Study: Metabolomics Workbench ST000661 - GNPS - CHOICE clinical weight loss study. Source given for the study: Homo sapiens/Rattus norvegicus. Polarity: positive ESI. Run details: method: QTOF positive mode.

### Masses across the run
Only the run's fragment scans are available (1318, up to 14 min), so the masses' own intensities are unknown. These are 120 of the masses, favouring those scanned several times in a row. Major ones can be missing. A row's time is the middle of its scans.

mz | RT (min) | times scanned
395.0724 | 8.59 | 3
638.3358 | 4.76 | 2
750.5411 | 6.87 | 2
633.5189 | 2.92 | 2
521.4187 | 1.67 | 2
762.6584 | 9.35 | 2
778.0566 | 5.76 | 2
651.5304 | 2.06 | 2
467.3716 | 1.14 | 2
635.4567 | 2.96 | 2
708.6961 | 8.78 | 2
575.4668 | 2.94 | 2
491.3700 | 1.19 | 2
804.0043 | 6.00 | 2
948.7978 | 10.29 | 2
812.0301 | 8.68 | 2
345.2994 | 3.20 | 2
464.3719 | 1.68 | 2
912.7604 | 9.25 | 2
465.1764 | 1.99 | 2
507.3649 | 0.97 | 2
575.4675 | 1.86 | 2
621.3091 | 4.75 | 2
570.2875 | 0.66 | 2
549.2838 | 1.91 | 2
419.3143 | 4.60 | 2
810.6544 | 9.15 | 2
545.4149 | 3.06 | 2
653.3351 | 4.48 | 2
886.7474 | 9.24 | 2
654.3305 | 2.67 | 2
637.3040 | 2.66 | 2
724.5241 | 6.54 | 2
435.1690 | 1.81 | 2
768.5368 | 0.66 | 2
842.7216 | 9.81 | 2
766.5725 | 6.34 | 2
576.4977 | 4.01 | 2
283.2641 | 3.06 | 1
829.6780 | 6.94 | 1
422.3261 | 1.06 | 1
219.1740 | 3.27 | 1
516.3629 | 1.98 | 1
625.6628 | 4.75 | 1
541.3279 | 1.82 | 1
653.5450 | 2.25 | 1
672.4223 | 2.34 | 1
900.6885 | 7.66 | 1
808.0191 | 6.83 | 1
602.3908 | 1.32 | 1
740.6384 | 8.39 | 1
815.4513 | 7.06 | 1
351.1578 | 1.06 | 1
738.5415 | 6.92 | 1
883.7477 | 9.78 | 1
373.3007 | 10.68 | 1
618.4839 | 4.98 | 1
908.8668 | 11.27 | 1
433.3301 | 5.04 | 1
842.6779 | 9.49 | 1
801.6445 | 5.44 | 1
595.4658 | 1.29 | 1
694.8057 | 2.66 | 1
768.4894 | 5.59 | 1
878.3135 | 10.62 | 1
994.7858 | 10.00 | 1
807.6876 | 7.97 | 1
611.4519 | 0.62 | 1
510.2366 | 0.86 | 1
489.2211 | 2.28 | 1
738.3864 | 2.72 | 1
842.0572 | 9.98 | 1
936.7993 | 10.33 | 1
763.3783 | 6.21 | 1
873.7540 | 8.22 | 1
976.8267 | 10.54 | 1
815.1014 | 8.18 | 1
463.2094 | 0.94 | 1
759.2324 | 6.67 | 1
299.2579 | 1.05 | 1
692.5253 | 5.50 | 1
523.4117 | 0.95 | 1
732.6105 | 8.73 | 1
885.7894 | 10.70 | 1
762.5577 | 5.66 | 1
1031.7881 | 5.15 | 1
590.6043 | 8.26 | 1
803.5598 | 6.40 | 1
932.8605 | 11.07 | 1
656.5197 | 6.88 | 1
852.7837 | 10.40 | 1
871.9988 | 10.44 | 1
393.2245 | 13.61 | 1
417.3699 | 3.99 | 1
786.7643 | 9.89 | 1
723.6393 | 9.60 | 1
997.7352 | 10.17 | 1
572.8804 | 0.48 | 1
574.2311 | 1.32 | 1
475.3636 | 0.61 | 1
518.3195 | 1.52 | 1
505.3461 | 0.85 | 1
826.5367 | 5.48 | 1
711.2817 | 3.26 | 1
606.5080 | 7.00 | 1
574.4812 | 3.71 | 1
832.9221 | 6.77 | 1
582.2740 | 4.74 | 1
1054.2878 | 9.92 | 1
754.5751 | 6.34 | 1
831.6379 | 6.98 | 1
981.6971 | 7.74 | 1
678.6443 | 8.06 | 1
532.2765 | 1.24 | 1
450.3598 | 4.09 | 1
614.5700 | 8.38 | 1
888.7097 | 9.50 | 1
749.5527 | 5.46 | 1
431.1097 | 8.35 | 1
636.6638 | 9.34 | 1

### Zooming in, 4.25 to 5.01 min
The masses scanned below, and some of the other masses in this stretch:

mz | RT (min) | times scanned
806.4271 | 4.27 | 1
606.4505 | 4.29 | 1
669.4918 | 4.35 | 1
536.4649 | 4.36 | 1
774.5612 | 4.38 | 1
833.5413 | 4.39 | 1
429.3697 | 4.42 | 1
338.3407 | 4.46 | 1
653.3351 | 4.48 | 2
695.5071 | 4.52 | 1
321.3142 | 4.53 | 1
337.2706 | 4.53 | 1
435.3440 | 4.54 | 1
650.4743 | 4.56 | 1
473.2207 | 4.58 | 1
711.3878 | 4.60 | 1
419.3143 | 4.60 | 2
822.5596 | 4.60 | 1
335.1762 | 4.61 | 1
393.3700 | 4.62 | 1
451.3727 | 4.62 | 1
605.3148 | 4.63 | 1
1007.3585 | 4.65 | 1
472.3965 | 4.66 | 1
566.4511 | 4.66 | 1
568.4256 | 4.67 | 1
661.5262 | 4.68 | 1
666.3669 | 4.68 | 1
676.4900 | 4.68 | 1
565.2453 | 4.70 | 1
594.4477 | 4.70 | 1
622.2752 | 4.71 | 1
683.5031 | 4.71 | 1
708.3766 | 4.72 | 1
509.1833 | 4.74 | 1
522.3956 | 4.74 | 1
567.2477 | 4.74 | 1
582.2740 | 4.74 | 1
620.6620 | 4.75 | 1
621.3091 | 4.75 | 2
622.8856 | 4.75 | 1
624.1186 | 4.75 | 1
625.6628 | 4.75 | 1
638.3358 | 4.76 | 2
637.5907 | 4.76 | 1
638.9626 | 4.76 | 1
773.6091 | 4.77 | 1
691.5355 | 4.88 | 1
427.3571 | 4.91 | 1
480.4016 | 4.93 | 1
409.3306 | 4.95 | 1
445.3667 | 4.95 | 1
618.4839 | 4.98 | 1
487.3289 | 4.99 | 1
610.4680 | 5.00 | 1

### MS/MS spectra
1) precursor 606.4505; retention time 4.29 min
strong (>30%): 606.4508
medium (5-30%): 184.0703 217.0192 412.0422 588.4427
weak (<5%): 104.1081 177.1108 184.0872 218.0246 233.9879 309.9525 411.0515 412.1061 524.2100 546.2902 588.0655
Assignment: The ion is C32H65NO7P+.

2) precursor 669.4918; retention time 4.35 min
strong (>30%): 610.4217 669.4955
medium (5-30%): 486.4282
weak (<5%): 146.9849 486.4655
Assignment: Likely the lipid SM 30:1;O2 (C35H71N2O6P, [M+Na]+). A better scan would help confirm this. (p = 0.73).
Peaks: 486.4282 C30H57NNaO2+ | 610.4217 C32H62NNaO6P+ | 669.4955 C35H71N2NaO6P+ (precursor)

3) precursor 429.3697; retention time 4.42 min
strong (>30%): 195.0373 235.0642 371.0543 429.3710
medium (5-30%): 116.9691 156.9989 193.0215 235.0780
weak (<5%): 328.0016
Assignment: The ion is C29H49O2+. A better scan would help confirm this. Some main peaks are unassigned, so the spectrum may be mixed.

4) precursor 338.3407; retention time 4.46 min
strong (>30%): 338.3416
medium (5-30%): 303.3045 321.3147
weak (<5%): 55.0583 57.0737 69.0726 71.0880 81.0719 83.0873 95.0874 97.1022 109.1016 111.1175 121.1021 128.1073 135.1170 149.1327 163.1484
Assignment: The ion is C22H44NO+. (p = 1.00). Class: Fatty Acyls.
Peaks: 97.1022 C7H13+ | 109.1016 C8H13+ | 111.1175 C8H15+ | 121.1021 C9H13+ | 128.1073 C7H14NO+ | 135.1170 C10H15+ | 149.1327 C11H17+ | 163.1484 C12H19+ | 303.3045 C22H39+ | 321.3147 C22H41O+ | 338.3416 C22H44NO+ (precursor)

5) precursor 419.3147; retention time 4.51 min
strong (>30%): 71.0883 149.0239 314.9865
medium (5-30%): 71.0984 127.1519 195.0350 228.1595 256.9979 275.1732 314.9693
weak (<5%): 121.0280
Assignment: Ion C26H43O4+, likely [M+H]+ of C26H42O4; structure open.

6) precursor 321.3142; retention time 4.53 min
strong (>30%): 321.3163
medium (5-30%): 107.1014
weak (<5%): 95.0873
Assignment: The ion is C22H41O+. A better scan would help confirm this.

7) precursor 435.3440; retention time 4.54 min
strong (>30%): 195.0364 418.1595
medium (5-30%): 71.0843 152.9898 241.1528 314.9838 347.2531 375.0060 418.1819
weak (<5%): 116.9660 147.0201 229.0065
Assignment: Best ion formula, uncertain: C27H47O4+. A better scan would help confirm this. Some main peaks are unassigned, so the spectrum may be mixed.

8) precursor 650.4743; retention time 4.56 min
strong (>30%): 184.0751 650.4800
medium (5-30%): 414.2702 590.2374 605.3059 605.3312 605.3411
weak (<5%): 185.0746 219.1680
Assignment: Level 3: PC 26:0 | C34H68NO8P | [M+H]+. Only the total of carbons and double bonds is known.
Peaks: 184.0751 C12H10NO+ | 650.4800 C34H69NO8P+ (precursor)

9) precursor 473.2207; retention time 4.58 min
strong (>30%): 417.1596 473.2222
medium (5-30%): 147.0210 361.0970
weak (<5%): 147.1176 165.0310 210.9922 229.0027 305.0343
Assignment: Neutral losses: C4H8 to 417.1596. Formula candidates: C23H39O6P2+, score 0.37. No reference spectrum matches.

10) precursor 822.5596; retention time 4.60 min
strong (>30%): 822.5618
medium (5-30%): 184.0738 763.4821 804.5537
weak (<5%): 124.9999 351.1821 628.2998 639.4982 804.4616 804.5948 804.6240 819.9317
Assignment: Likely the lipid PC 38:6;O (C46H80NO9P, [M+H]+). (p = 0.81).
Peaks: 124.9999 C2H6O4P+ | 184.0738 C5H15NO4P+ | 804.5537 C46H79NO8P+ | 822.5618 C46H81NO9P+ (precursor)

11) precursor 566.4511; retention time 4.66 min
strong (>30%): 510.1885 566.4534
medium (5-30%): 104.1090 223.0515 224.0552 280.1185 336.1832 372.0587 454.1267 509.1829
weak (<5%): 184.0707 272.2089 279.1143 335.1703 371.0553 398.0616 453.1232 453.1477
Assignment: Best ion formula, uncertain: C30H65NO6P+.

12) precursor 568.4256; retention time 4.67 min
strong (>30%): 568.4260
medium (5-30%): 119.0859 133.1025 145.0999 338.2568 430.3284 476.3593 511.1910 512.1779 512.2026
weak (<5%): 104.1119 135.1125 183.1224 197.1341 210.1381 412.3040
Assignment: Low-mass fragments fit 135.1125 C5H15N2O2+, 119.0859 C9H11+. Formula: undetermined. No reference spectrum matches.

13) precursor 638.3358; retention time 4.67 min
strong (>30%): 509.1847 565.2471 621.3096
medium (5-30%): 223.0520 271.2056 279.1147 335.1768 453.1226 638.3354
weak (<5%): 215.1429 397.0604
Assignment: Best ion formula, uncertain: C33H54NO7P2+. (p = 0.59).
Structure candidates for C33H50O7P2 [M+NH4]+, most likely first: CC(C)(C)c1ccc(OP2OCC3(CO2)COP(=O)(Oc2ccc(C(C)(C)C)cc2C(C)(C)C)OC3)c(C(C)(C)C)c1 0.39 | not listed 0.61
Peaks: 223.0520 C11H12O3P+ | 271.2056 C19H27O+ | 279.1147 C15H20O3P+ | 453.1226 C21H27O7P2+ | 509.1847 C25H35O7P2+ | 565.2471 C29H43O7P2+ | 621.3096 C33H51O7P2+ | 638.3354 C33H54NO7P2+ (precursor)

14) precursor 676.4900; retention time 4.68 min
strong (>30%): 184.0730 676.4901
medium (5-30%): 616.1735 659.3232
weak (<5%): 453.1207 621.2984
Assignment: Fragments are those of a phosphatidylcholine. Mass fits PC 28:1, C36H70NO8P, as [M+H]+.
Peaks: 184.0730 C5H15NO4P+ | 676.4901 C36H71NO8P+ (precursor)

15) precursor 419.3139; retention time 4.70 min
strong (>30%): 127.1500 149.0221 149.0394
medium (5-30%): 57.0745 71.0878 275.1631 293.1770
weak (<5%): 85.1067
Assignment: The ion is C26H43O4+. A better scan would help confirm this.

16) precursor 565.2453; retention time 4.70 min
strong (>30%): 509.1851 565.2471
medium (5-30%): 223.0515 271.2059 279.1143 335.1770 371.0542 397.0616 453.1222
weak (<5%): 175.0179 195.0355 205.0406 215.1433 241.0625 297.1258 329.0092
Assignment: Best ion formula, uncertain: C29H43O7P2+. (p = 0.58).
Peaks: 215.1433 C15H19O+ | 223.0515 C11H12O3P+ | 241.0625 C11H14O4P+ | 271.2059 C19H27O+ | 279.1143 C15H20O3P+ | 397.0616 C17H19O7P2+ | 453.1222 C21H27O7P2+ | 509.1851 C25H35O7P2+ | 565.2471 C29H43O7P2+ (precursor)

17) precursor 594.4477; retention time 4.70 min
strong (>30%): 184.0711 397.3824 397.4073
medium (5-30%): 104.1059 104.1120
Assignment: The ion is C31H65NO7P+. A better scan would help confirm this.

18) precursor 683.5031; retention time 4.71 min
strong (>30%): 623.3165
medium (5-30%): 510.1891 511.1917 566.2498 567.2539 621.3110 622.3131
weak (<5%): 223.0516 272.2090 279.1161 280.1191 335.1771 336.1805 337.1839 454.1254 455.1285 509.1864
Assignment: Best ion formula, uncertain: C36H73N2NaO6P+. Some main peaks are unassigned, so the spectrum may be mixed.

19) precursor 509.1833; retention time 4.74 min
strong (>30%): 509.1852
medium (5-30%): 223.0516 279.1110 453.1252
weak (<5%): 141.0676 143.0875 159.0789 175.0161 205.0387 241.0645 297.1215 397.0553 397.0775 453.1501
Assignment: Reads as metal adduct ion. (p = 0.66)

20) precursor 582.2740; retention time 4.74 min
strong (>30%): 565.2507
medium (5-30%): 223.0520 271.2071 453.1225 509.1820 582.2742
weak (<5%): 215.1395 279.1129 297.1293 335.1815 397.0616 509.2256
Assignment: Best ion formula, uncertain: C29H46NO7P2+. (p = 0.59).
Peaks: 223.0520 C11H12O3P+ | 271.2071 C19H27O+ | 279.1129 C8H25O6P2+ | 335.1815 C26H23+ | 453.1225 C21H27O7P2+ | 565.2507 C29H43O7P2+ | 582.2742 C29H46NO7P2+ (precursor)

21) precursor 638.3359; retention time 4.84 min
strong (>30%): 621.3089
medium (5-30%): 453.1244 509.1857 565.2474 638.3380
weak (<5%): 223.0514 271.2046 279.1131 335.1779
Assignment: Best ion formula, uncertain: C33H54NO7P2+. (p = 0.59).
Structure candidates for C33H50O7P2 [M+NH4]+, most likely first: CC(C)(C)c1ccc(OP2OCC3(CO2)COP(=O)(Oc2ccc(C(C)(C)C)cc2C(C)(C)C)OC3)c(C(C)(C)C)c1 0.39 | not listed 0.61
Peaks: 453.1244 C21H27O7P2+ | 509.1857 C25H35O7P2+ | 565.2474 C29H43O7P2+ | 621.3089 C33H51O7P2+ | 638.3380 C33H54NO7P2+ (precursor)

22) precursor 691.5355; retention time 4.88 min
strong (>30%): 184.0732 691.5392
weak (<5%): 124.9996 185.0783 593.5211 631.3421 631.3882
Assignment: Ion C37H76N2O7P+, likely [M+H]+ of C37H75N2O7P; structure open. (p = 0.79).
Peaks: 184.0732 C5H15NO4P+ | 691.5392 C37H76N2O7P+ (precursor)

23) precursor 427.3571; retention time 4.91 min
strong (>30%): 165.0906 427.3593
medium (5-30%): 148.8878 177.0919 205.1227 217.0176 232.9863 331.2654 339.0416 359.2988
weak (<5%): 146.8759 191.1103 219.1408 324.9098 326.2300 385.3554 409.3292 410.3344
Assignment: Best ion formula, uncertain: C29H47O2+. (p = 0.61).
Peaks: 165.0906 C10H13O2+ | 177.0919 C11H13O2+ | 205.1227 C13H17O2+ | 331.2654 C22H35O2+ | 427.3593 C29H47O2+ (precursor)

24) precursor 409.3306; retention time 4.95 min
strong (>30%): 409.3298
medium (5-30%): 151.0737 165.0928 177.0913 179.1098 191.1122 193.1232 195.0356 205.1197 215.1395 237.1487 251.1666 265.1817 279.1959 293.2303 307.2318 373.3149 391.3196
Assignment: Best ion formula, uncertain: C25H45O4+.

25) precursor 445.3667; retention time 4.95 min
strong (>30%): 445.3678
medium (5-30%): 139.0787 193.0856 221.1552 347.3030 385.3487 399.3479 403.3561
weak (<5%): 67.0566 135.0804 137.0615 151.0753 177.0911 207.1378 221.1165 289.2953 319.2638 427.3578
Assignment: Best ion formula, uncertain: C29H49O3+. (p = 0.78).
Structure candidates for C29H48O3 [M+H]+, most likely first: CC(=O)OC1CC=C(C)C2CCC3(C)C(C(C)CCCC(C)C)CCC3C2CCC(=O)C1 0.19 | CC(=O)OC1CCC2(C)C(C1)C(=O)CC1C2CCC2(C)C(C(C)CCCC(C)C)CCC12 0.10 | CC(=O)OC1CCC2(C)C(CC(=O)C3C2CCC2(C)C(C(C)CCCC(C)C)CCC32)C1 0.07 | CC(=O)OC1CCC2(C)C(CCC3C4CCC(C(C)CCCC(C)C)C4(C)CC(=O)C32)C1 0.06 | CCCCCCCCC1CCC2C3C(=O)CC4CC(OC(C)=O)CCC4(C)C3CCC12C 0.05 | not listed 0.53
Peaks: 135.0804 C9H11O+ | 151.0753 C9H11O2+ | 177.0911 C11H13O2+ | 193.0856 C11H13O3+ | 207.1378 C13H19O2+ | 221.1165 C13H17O3+ | 221.1552 C14H21O2+ | 319.2638 C21H35O2+ | 385.3487 C27H45O+ | 403.3561 C27H47O2+ | 427.3578 C29H47O2+ | 445.3678 C29H49O3+ (precursor)

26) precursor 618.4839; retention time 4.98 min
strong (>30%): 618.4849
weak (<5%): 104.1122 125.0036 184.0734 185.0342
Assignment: Best ion formula, uncertain: C34H69NO6P+.

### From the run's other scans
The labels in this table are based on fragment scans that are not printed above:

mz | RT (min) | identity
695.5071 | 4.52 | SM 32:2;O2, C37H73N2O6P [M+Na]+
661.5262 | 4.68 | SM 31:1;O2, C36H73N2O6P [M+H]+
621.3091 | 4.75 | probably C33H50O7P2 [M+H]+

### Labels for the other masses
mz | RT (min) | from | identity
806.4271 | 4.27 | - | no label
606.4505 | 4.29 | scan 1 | probably C32H65NO7P+
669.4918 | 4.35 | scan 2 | likely SM 30:1;O2, C35H71N2O6P [M+Na]+
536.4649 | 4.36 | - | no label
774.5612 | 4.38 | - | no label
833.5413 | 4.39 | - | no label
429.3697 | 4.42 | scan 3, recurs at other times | probably C29H49O2+ (the spectrum may be mixed) (perhaps background, or a peak's tail)
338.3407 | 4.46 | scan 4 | C22H44NO+
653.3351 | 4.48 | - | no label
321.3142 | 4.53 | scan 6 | probably C22H41O+
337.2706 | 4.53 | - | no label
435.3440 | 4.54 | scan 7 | tentatively C27H47O4+ (the spectrum may be mixed)
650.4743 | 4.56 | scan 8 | PC 26:0, C34H68NO8P [M+H]+
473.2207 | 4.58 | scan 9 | no label
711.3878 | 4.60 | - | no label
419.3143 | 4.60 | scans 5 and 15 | probably C26H42O4 [M+H]+
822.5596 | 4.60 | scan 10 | likely PC 38:6;O, C46H80NO9P [M+H]+
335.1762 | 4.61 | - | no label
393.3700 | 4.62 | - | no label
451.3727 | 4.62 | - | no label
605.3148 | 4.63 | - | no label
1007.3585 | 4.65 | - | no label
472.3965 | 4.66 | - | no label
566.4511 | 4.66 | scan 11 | tentatively C30H65NO6P+
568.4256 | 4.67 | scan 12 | no label
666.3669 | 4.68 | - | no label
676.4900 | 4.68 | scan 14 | PC 28:1, C36H70NO8P [M+H]+
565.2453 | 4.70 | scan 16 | tentatively C29H43O7P2+
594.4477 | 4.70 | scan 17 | probably C31H65NO7P+
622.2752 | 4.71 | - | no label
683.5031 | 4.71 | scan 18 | tentatively C36H73N2NaO6P+ (the spectrum may be mixed)
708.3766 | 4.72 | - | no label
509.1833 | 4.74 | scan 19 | probably a metal adduct ion
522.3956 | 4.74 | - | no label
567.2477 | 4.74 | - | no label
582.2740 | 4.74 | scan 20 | tentatively C29H46NO7P2+
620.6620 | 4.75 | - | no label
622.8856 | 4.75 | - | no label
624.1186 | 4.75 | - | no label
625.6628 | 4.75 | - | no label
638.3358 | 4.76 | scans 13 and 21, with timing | probably [M+NH4]+ of the molecule that gives 621.3091 (C33H50O7P2)
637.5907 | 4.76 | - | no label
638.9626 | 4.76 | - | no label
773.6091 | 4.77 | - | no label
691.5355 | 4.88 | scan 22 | probably C37H75N2O7P [M+H]+
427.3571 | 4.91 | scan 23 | tentatively C29H47O2+
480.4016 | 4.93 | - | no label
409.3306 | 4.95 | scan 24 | tentatively C25H45O4+
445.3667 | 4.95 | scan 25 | tentatively C29H49O3+
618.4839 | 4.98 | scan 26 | tentatively C34H69NO6P+
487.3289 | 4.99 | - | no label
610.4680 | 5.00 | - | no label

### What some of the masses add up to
- At 4.75 min, 2 masses probably come from one molecule, C33H50O7P2: 621.3091 [M+H]+ and 638.3358 [M+NH4]+.